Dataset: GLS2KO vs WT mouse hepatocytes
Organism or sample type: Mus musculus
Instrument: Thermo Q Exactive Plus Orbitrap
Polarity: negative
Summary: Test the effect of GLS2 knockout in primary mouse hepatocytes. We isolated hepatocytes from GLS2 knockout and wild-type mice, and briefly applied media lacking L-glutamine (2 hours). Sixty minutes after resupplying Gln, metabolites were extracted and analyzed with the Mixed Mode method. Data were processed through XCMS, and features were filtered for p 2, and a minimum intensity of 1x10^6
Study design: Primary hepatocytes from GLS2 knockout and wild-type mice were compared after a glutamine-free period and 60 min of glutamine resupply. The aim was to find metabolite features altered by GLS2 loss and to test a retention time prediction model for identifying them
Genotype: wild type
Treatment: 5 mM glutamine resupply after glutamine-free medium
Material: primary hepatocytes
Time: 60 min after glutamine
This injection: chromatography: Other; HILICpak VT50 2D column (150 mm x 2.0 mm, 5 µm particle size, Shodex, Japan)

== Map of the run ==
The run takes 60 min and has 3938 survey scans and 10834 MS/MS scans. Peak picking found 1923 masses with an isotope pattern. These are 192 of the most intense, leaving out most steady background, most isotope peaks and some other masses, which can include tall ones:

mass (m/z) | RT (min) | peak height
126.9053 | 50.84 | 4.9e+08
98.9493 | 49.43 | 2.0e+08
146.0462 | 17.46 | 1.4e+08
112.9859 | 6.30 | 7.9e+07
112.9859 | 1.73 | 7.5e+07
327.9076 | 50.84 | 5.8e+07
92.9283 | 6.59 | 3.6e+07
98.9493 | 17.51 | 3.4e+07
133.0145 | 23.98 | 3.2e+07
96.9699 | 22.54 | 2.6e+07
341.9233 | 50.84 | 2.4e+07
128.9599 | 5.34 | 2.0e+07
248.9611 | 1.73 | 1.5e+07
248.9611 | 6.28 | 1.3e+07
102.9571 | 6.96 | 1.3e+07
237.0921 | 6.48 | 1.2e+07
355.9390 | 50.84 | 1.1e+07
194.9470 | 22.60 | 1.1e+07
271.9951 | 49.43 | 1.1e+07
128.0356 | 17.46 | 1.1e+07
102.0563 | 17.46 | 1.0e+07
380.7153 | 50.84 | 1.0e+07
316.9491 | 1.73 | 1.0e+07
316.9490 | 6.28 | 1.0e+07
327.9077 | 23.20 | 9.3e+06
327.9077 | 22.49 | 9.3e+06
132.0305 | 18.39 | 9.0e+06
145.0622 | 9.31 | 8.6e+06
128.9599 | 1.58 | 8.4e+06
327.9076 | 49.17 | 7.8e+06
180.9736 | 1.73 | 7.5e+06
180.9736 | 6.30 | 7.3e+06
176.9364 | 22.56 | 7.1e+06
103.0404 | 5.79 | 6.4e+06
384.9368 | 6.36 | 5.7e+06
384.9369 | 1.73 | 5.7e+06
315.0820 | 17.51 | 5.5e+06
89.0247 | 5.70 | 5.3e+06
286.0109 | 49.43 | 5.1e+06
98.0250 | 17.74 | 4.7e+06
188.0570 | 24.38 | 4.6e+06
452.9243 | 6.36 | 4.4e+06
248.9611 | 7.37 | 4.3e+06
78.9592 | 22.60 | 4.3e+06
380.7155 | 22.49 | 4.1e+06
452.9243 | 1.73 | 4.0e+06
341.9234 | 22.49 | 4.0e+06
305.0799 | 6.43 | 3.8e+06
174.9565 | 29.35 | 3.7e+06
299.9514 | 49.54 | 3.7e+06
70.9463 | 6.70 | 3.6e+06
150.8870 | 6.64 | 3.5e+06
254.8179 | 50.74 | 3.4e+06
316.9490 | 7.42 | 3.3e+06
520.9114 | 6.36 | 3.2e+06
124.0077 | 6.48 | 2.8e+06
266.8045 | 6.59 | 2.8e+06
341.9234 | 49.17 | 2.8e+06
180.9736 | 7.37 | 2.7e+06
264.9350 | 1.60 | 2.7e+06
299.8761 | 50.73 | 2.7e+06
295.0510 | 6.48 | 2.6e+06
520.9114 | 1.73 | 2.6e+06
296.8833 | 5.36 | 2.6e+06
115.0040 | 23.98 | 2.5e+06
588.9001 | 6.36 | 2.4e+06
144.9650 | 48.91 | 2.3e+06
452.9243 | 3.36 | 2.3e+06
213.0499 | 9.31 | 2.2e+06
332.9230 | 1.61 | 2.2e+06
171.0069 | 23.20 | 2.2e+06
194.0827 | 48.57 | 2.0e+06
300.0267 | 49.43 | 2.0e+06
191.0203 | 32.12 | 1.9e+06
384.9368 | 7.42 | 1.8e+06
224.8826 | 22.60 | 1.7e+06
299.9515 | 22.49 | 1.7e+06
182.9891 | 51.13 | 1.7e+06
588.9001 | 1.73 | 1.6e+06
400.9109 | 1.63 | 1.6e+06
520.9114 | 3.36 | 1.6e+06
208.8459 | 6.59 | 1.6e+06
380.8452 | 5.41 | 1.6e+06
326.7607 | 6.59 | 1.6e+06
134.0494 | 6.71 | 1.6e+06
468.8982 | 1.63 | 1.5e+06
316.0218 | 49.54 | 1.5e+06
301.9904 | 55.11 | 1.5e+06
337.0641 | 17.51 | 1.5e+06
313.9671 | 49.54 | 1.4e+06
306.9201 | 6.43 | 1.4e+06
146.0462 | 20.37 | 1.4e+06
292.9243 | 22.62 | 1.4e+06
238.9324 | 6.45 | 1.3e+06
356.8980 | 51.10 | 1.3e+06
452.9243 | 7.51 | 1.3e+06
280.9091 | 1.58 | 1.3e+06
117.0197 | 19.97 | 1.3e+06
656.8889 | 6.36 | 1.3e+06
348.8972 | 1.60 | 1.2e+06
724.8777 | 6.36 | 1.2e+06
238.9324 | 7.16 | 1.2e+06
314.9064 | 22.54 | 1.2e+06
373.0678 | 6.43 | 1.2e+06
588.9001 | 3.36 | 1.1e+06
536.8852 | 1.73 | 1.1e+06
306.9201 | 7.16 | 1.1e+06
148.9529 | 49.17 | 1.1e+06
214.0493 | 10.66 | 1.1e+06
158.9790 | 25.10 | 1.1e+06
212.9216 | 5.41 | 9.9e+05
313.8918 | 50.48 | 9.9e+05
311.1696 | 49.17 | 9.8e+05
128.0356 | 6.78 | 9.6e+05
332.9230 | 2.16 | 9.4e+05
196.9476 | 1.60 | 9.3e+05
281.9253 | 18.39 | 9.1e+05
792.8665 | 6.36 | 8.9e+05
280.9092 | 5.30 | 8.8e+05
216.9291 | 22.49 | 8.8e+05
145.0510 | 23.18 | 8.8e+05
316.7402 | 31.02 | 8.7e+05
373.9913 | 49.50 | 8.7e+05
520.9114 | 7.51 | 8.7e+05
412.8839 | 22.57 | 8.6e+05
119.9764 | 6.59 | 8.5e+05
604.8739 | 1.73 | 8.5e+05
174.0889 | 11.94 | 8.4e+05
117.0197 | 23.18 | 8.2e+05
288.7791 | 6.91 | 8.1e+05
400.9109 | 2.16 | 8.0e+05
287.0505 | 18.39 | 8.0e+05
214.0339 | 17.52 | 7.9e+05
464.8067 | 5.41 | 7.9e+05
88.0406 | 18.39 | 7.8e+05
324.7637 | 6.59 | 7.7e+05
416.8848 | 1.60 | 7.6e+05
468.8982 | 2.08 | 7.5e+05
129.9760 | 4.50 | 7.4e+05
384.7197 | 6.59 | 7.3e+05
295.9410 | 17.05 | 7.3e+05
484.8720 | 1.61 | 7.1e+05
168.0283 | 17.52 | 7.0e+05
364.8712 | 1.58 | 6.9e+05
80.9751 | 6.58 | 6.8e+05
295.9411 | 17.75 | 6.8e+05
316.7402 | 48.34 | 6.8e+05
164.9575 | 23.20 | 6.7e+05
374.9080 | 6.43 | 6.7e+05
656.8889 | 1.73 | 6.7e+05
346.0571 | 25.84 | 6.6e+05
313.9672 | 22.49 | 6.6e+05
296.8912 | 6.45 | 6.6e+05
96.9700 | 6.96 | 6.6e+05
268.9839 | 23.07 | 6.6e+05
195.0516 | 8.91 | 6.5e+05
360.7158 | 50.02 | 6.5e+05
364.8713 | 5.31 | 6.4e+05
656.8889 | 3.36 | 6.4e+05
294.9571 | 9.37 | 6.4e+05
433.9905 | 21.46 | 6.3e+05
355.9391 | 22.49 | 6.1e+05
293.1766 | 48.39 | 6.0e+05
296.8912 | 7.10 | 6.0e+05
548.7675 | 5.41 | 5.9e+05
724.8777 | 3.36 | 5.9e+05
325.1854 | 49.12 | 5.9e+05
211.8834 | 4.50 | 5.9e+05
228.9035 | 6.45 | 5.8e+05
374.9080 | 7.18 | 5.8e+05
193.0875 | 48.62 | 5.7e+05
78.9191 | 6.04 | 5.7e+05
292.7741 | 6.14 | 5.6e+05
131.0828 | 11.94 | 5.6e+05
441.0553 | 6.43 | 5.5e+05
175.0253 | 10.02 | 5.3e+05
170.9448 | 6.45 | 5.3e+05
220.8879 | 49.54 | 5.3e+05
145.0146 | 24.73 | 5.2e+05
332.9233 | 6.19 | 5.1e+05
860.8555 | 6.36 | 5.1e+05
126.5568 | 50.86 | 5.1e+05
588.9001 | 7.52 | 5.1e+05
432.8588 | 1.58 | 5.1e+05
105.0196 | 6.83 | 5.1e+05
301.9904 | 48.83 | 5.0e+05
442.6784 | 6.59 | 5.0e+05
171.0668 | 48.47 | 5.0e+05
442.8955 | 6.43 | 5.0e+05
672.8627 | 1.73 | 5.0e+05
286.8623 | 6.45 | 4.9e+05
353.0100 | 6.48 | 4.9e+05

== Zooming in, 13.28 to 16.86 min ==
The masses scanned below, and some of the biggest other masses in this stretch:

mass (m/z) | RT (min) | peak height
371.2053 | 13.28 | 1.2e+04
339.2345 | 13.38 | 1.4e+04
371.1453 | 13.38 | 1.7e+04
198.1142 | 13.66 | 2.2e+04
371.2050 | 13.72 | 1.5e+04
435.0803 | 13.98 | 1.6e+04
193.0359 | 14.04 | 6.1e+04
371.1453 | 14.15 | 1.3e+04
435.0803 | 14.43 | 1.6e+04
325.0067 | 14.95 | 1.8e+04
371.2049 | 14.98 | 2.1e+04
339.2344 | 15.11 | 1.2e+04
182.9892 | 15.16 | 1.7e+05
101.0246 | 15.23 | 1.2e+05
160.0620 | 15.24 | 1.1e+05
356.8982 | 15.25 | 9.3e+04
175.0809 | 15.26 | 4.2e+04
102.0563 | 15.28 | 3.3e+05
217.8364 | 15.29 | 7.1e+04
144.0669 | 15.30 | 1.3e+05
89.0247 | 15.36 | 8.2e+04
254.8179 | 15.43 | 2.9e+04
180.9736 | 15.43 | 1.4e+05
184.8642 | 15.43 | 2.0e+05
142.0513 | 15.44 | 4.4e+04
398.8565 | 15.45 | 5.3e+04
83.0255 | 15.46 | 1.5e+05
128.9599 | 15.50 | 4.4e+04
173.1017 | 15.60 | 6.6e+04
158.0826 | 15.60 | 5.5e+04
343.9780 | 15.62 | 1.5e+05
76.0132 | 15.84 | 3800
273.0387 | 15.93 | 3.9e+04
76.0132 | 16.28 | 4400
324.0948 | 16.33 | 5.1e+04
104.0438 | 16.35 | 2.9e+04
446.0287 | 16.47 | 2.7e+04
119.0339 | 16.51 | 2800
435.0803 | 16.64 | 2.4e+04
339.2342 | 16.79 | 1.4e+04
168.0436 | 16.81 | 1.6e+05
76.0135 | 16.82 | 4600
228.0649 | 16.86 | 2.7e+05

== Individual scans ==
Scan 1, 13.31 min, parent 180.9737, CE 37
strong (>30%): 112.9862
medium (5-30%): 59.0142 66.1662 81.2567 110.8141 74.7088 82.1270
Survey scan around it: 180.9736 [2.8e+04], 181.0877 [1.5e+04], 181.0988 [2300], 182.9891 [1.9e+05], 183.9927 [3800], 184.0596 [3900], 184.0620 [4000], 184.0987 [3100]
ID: Probably not a sample metabolite as such: salt cluster ion, C3H3O6Na2-.

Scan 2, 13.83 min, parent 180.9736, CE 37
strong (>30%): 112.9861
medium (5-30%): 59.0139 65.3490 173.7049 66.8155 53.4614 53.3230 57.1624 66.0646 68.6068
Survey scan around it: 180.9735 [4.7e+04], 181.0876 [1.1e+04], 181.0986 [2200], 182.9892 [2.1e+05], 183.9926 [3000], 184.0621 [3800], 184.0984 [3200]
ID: Probably not a sample metabolite as such: salt cluster ion, C3HO4F3Na-. A better scan would help confirm this.

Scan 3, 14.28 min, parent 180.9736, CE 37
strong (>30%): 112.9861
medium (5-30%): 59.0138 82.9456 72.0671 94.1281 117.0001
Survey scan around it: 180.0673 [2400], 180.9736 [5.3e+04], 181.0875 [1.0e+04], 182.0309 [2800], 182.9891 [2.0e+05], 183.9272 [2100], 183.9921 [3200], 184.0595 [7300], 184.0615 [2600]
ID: Best ion formula, uncertain: C3HF3NaO4-. This ion alone may not settle the call. Much of the strong signal is not assigned to this ion.

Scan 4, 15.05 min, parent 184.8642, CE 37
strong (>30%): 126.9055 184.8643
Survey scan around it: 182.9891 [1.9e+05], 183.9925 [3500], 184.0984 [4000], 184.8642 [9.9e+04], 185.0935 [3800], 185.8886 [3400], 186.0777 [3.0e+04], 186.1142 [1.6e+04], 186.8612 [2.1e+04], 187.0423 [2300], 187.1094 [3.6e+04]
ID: Likely inorganic or metal-containing ion.

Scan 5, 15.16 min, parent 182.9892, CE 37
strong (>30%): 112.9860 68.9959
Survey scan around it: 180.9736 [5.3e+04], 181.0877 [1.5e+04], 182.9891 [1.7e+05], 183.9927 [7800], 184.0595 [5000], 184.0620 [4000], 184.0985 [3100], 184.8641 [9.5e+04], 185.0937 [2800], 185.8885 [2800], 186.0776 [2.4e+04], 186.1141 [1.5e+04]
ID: Composition C3HF6O2-; not identified further. A better scan would help confirm this.
Peak formulas, by exact mass:
- 68.9959 CF3- loss of C2HF3O2
- 112.9860 C2F3O2- loss of CHF3

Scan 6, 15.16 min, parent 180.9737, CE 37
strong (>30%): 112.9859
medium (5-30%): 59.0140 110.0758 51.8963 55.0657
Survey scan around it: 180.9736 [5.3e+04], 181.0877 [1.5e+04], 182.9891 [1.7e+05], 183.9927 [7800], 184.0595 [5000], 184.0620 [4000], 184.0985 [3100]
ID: Best ion formula, uncertain: C3HF3NaO4-. This ion alone may not settle the call.
Peak formulas, by exact mass:
- 112.9859 C2F3O2- loss of CHNaO2

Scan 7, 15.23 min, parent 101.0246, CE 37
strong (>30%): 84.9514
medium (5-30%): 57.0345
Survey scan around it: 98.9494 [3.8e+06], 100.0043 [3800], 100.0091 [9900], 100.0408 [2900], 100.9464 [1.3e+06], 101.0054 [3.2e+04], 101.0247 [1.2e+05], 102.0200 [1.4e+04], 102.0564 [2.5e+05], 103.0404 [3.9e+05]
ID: Ion C4H5O3-, likely [M-H]- of C4H6O3; structure open. The spectrum may be mixed.

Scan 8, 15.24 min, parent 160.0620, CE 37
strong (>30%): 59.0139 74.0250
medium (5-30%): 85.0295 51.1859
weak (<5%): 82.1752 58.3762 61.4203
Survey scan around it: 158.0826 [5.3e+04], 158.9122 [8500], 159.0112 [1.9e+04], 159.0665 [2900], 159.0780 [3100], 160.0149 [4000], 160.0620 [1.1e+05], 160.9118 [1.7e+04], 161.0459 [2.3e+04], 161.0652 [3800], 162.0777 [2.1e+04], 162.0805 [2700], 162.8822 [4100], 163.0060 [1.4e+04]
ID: Composition C6H10NO4-; not identified further.
Peak formulas, by exact mass:
- 59.0139 C2H3O2- loss of C4H7NO2
- 74.0250 C2H4NO2- loss of C4H6O2
- 85.0295 C4H5O2- loss of C2H5NO2

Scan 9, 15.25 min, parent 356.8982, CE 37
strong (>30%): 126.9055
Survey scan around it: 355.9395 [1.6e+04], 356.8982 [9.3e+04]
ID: Likely inorganic or metal-containing ion.

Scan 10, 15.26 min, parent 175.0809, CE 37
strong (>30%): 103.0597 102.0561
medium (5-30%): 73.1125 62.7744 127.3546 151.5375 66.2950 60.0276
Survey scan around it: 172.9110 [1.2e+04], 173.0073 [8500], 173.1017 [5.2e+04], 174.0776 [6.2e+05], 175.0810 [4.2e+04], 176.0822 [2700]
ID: Composition C7H12NO4-; not identified further. The selected precursor is its M+1 isotope peak.

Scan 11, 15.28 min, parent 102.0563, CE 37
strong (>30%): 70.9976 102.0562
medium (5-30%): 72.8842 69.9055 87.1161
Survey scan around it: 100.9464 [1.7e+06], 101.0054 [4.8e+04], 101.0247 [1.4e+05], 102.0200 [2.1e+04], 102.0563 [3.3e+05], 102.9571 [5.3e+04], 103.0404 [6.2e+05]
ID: Composition C4H8NO2-; not identified further. Possibly formed in the source. Much of the strong signal is not assigned to this ion.

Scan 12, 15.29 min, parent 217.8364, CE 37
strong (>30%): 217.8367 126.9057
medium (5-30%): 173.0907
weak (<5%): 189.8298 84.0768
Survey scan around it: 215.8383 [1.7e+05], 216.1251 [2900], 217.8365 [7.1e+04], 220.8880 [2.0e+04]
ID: Likely inorganic or metal-containing ion.

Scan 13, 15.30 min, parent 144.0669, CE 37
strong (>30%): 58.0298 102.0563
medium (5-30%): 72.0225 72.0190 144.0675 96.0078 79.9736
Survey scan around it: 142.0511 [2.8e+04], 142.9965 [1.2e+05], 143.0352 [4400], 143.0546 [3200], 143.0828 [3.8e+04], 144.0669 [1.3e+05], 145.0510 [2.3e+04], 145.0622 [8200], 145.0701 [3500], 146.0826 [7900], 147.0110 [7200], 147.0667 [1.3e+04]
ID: [M-H]- of C6H11NO3; best candidate, uncertain: 4-acetamidobutanoate, CC(=O)NCCCC(=O)O. Class: Carboxylic acids and derivatives.
Peak formulas, by exact mass:
- 58.0298 C2H4NO- loss of C4H6O2
- 102.0563 C4H8NO2- loss of C2H2O
- 144.0675 precursor
Chance of each structure for C6H11NO3 [M-H]-:
- 4-acetamidobutanoate, CC(=O)NCCCC(=O)O: 61%
- 2-acetamidobutanoic acid, CCC(NC(C)=O)C(=O)O: 7%
- something else: 32%

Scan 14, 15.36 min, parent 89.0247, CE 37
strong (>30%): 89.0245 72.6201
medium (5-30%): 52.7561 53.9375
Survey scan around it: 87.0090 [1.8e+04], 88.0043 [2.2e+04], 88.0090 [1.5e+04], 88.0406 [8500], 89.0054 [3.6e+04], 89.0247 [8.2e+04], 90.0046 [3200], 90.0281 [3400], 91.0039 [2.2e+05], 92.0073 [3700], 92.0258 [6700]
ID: Composition C3H5O3-; not identified further. A better scan would help confirm this.

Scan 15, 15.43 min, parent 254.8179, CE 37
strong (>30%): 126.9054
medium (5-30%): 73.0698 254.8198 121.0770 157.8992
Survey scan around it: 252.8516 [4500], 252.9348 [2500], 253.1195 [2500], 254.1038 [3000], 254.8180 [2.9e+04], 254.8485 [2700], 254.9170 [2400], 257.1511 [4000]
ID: Likely inorganic or metal-containing ion.

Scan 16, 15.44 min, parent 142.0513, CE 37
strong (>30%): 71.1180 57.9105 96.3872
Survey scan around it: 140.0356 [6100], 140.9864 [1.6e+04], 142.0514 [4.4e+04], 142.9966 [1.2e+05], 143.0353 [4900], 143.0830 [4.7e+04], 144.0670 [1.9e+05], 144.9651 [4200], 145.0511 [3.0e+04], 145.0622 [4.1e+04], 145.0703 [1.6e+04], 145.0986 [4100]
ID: Best ion formula, uncertain: C6H8NO3-. This ion alone may not settle the call. Much of the strong signal is not assigned to this ion.

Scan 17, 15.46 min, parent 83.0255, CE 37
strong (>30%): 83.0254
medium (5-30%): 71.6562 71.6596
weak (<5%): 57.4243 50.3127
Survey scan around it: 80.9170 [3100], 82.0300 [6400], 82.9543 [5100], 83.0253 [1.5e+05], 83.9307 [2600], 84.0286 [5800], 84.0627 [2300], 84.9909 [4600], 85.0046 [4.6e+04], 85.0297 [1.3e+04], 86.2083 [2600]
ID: Composition C3H3N2O-; not identified further. A better scan would help confirm this.

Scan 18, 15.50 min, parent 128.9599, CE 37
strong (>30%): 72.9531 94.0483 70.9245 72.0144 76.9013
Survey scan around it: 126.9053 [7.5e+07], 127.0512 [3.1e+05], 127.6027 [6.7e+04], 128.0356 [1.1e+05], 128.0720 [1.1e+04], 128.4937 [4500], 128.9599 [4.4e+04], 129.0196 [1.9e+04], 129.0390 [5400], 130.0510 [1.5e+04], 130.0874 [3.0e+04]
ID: Likely inorganic or metal-containing ion.

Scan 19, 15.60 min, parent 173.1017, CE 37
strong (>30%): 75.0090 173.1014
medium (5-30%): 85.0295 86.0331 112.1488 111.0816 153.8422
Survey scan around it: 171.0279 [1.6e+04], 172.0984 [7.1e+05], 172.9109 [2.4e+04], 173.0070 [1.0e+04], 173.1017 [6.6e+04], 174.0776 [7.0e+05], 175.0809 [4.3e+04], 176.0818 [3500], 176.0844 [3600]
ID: Ion C8H14NO3-, likely [M-H]- of C8H15NO3; structure open. The selected precursor is its M+1 isotope peak.

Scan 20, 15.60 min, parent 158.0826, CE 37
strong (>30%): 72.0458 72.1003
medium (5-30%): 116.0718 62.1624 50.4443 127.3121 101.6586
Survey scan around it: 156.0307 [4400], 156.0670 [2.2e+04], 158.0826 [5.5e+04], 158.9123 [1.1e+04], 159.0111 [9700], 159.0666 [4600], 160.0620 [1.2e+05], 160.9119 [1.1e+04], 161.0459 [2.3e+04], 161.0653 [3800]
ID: Ion C7H12NO3-, likely [M-H]- of C7H13NO3; structure open.
Peak formulas, by exact mass:
- 72.0458 C3H6NO- loss of C4H6O2
- 116.0718 C5H10NO2- loss of C2H2O

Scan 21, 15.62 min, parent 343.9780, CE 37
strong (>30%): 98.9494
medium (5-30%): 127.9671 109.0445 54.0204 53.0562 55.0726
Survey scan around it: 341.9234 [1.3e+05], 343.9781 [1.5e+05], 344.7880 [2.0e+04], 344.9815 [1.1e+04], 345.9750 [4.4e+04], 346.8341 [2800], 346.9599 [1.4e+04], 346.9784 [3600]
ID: Formula candidates: C13H5ClF2NO6-, score 0.18. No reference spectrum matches.

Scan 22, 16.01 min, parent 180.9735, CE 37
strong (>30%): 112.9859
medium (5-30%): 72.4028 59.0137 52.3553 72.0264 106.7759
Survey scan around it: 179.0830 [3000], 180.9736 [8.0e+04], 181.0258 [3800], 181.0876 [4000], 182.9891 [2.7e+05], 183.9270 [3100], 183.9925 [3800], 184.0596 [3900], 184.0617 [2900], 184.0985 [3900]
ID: Probably not a sample metabolite as such: salt cluster ion, C3HO4F3Na-. A better scan would help confirm this.

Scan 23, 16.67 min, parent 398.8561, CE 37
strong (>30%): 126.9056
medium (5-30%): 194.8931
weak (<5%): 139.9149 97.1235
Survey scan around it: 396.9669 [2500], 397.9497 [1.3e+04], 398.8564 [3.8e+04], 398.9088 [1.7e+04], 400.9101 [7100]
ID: Likely inorganic or metal-containing ion.

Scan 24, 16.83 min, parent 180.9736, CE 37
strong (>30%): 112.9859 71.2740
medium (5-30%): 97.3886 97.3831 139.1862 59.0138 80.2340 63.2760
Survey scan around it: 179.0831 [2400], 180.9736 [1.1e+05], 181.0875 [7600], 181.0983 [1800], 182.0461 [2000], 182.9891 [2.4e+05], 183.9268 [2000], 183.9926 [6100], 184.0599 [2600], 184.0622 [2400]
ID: Probably not a sample metabolite as such: salt cluster ion, C3HO4F3Na-. A better scan would help confirm this.

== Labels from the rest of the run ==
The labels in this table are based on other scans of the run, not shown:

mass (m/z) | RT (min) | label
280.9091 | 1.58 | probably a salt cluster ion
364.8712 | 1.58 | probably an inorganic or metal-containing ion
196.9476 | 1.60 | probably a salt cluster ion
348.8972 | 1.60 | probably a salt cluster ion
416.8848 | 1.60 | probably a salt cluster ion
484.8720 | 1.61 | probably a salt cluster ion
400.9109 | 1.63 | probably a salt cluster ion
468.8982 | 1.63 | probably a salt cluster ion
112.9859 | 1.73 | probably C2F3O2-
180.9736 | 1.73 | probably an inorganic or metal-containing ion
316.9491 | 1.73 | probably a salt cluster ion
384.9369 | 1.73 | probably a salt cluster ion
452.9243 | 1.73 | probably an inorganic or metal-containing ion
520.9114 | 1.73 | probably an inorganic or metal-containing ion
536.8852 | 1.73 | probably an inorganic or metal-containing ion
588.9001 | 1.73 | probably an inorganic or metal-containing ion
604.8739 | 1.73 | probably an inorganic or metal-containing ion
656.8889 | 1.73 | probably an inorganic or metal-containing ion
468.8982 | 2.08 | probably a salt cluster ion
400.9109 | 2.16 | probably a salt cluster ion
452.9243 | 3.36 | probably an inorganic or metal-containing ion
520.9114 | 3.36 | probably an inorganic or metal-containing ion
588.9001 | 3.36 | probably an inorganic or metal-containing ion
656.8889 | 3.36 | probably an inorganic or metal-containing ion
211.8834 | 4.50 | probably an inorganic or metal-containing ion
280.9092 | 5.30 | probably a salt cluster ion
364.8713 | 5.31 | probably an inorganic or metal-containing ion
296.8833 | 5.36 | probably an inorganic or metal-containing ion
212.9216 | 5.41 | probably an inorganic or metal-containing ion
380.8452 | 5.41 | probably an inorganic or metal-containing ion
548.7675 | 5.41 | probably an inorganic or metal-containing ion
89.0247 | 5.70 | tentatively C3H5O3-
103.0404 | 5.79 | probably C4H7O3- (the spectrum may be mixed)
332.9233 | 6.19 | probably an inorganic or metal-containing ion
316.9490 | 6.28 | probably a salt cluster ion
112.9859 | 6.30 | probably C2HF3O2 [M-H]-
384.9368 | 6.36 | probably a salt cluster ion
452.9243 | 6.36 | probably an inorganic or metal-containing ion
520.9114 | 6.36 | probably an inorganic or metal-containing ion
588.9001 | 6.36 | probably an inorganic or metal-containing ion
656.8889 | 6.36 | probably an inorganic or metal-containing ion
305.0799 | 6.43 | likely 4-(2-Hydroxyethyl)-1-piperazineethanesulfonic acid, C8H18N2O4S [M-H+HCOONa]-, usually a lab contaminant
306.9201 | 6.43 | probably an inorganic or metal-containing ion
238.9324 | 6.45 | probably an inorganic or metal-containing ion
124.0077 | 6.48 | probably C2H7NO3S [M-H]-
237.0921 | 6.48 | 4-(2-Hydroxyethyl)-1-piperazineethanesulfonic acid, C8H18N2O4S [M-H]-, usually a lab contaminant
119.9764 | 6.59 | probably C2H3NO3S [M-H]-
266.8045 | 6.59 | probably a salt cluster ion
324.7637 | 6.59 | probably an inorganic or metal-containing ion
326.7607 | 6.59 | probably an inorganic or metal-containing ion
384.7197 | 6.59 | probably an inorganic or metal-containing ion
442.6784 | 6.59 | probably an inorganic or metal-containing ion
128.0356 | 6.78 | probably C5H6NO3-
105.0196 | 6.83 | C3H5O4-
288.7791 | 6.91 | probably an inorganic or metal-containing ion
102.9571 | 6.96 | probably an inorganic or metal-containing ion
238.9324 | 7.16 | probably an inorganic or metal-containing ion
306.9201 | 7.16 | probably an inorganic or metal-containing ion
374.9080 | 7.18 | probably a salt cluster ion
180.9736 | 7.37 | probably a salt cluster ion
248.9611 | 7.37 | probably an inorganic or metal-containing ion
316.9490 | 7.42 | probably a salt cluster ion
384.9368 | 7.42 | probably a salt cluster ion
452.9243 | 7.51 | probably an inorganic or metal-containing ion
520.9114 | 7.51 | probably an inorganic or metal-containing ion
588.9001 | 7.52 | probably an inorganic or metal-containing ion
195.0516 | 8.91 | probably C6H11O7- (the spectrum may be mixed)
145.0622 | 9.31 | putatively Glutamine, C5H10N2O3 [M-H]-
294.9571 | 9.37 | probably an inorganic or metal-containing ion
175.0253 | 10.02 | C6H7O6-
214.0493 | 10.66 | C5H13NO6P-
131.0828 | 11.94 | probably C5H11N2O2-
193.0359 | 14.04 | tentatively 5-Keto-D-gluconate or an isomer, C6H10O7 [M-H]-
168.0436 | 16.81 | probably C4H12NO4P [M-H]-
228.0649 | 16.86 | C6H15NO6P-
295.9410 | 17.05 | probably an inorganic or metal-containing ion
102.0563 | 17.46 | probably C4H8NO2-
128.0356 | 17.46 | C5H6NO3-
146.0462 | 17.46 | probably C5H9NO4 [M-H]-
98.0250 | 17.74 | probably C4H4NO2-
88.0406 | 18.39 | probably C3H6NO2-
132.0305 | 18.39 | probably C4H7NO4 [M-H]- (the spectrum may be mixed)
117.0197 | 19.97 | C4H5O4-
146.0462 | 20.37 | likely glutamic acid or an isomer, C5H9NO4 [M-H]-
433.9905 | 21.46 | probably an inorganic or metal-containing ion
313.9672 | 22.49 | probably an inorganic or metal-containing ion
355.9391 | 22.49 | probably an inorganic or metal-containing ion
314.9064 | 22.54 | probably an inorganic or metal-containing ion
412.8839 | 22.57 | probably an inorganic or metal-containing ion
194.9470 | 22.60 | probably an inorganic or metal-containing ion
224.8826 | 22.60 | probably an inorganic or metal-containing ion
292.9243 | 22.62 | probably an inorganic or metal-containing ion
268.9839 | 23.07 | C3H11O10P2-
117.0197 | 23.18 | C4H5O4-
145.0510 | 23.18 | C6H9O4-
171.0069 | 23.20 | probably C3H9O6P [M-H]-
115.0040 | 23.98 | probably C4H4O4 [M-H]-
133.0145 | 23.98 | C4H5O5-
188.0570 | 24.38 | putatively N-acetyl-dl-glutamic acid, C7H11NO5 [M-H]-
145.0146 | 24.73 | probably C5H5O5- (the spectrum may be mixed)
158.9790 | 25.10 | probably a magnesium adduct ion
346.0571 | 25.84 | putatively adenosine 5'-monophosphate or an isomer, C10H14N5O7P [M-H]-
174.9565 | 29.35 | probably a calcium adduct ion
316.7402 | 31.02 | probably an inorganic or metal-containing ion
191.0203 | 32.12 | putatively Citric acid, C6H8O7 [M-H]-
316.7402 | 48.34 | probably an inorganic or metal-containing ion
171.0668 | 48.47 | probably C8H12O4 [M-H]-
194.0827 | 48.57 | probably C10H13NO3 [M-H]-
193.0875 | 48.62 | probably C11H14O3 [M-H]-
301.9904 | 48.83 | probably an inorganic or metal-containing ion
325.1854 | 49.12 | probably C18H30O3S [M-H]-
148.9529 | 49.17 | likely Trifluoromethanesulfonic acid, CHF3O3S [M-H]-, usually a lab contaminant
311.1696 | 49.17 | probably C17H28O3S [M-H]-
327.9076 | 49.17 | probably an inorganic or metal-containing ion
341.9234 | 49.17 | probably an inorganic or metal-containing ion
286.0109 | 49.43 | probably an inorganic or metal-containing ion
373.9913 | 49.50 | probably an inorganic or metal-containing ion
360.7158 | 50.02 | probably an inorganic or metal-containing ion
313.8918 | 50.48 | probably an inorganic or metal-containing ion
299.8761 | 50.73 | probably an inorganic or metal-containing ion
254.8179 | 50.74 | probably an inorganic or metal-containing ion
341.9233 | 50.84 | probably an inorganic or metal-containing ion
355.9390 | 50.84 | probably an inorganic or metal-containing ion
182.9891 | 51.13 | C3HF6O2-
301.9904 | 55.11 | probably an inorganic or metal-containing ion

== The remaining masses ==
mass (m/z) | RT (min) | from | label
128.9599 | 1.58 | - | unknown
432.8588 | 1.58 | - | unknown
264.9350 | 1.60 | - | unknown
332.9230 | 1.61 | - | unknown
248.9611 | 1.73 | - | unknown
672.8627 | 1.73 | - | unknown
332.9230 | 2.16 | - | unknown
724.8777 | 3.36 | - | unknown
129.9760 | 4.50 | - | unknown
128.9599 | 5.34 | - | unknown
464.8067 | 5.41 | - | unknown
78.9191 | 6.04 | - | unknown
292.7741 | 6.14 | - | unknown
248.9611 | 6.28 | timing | probably [2M+Na-2H]- of the molecule that gives 112.9859 (C2HF3O2)
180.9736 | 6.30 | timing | probably [M-H+HCOONa]- of the molecule that gives 112.9859 (C2HF3O2)
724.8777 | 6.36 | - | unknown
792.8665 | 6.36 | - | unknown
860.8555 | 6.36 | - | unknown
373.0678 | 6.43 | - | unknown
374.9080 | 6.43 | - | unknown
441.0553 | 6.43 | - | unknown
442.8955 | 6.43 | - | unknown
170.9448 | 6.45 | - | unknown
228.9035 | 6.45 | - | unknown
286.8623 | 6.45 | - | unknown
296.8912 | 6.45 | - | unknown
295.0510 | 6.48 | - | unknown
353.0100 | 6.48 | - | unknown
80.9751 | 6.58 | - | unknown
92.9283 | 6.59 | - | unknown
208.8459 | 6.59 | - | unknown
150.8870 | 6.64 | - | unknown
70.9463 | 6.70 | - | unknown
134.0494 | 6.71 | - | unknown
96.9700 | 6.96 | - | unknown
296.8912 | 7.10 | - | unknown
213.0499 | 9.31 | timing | probably [M-H+HCOONa]- of the molecule that gives 145.0622 (putatively Glutamine)
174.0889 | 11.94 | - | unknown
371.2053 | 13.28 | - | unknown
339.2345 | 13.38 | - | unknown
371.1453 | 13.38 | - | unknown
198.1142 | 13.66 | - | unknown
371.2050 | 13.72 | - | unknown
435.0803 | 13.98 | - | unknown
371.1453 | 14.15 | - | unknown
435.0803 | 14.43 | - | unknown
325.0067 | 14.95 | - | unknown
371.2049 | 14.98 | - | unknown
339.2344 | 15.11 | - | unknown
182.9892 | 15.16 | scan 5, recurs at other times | probably C3HF6O2- (perhaps background, or a peak's tail)
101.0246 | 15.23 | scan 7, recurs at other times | probably C4H6O3 [M-H]- (the spectrum may be mixed) (perhaps background, or a peak's tail)
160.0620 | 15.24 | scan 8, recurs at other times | C6H10NO4- (perhaps background, or a peak's tail)
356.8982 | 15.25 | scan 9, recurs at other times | probably an inorganic or metal-containing ion (perhaps background, or a peak's tail)
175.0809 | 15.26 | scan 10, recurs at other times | perhaps an isotope peak of C7H12NO4- (perhaps background, or a peak's tail)
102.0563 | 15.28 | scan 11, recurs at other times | probably C4H8NO2- (the spectrum may be mixed) (perhaps background, or a peak's tail)
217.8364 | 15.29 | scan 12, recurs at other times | probably an inorganic or metal-containing ion (perhaps background, or a peak's tail)
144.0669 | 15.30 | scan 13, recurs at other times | tentatively 4-acetamidobutanoate, C6H11NO3 [M-H]- (perhaps background, or a peak's tail)
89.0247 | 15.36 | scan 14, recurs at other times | probably C3H5O3- (perhaps background, or a peak's tail)
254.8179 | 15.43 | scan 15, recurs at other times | probably an inorganic or metal-containing ion (perhaps background, or a peak's tail)
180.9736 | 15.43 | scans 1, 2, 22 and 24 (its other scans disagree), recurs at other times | probably a salt cluster ion (perhaps background, or a peak's tail)
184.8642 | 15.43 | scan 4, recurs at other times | probably an inorganic or metal-containing ion (perhaps background, or a peak's tail)
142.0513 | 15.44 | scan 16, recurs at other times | tentatively C6H8NO3- (the spectrum may be mixed) (perhaps background, or a peak's tail)
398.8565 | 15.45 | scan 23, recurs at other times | probably an inorganic or metal-containing ion (perhaps background, or a peak's tail)
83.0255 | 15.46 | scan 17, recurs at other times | probably C3H3N2O- (perhaps background, or a peak's tail)
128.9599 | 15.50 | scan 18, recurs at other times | probably an inorganic or metal-containing ion (perhaps background, or a peak's tail)
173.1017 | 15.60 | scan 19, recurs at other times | perhaps an isotope peak of C8H14NO3- (perhaps background, or a peak's tail)
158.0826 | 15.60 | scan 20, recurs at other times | probably C7H13NO3 [M-H]- (perhaps background, or a peak's tail)
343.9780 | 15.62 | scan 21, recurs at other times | unknown (perhaps background, or a peak's tail)
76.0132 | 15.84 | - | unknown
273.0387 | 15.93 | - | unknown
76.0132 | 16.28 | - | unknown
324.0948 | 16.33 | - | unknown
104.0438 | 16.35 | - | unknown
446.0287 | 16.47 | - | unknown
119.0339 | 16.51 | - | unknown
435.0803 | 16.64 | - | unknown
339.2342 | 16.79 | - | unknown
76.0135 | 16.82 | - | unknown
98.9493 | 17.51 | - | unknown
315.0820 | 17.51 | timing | probably [2M+Na-2H]- of the molecule that gives 146.0462 (C5H9NO4)
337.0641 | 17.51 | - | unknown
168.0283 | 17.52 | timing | probably [M+Na-2H]- of the molecule that gives 146.0462 (C5H9NO4)
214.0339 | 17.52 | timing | probably [M-H+HCOONa]- of the molecule that gives 146.0462 (C5H9NO4)
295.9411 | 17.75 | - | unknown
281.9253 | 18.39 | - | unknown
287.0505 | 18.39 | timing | probably [2M+Na-2H]- of the molecule that gives 132.0305 (C4H7NO4)
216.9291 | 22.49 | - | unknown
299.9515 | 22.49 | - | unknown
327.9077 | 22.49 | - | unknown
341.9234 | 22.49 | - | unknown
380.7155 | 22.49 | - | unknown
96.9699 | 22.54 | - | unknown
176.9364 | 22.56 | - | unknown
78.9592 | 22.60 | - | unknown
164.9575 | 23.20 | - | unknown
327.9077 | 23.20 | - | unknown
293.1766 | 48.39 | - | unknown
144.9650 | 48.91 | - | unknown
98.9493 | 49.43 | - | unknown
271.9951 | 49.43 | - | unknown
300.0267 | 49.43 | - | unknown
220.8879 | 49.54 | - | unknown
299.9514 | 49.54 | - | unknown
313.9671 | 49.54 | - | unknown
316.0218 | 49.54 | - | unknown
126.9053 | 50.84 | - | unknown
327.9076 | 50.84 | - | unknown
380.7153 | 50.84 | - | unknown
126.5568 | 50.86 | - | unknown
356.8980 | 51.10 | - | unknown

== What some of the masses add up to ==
- At 6.30 min, 3 masses probably come from one molecule, C2HF3O2: 112.9859 [M-H]-, 180.9736 [M-H+HCOONa]- and 248.9611 [2M+Na-2H]-.
- At 9.31 min, 2 masses probably come from one molecule, putatively Glutamine (C5H10N2O3): 145.0622 [M-H]- and 213.0499 [M-H+HCOONa]-.
- At 17.46 min, 4 masses probably come from one molecule, C5H9NO4: 146.0462 [M-H]-, 168.0283 [M+Na-2H]-, 214.0339 [M-H+HCOONa]- and 315.0820 [2M+Na-2H]-.
- At 18.39 min, 2 masses probably come from one molecule, C4H7NO4: 132.0305 [M-H]- and 287.0505 [2M+Na-2H]-.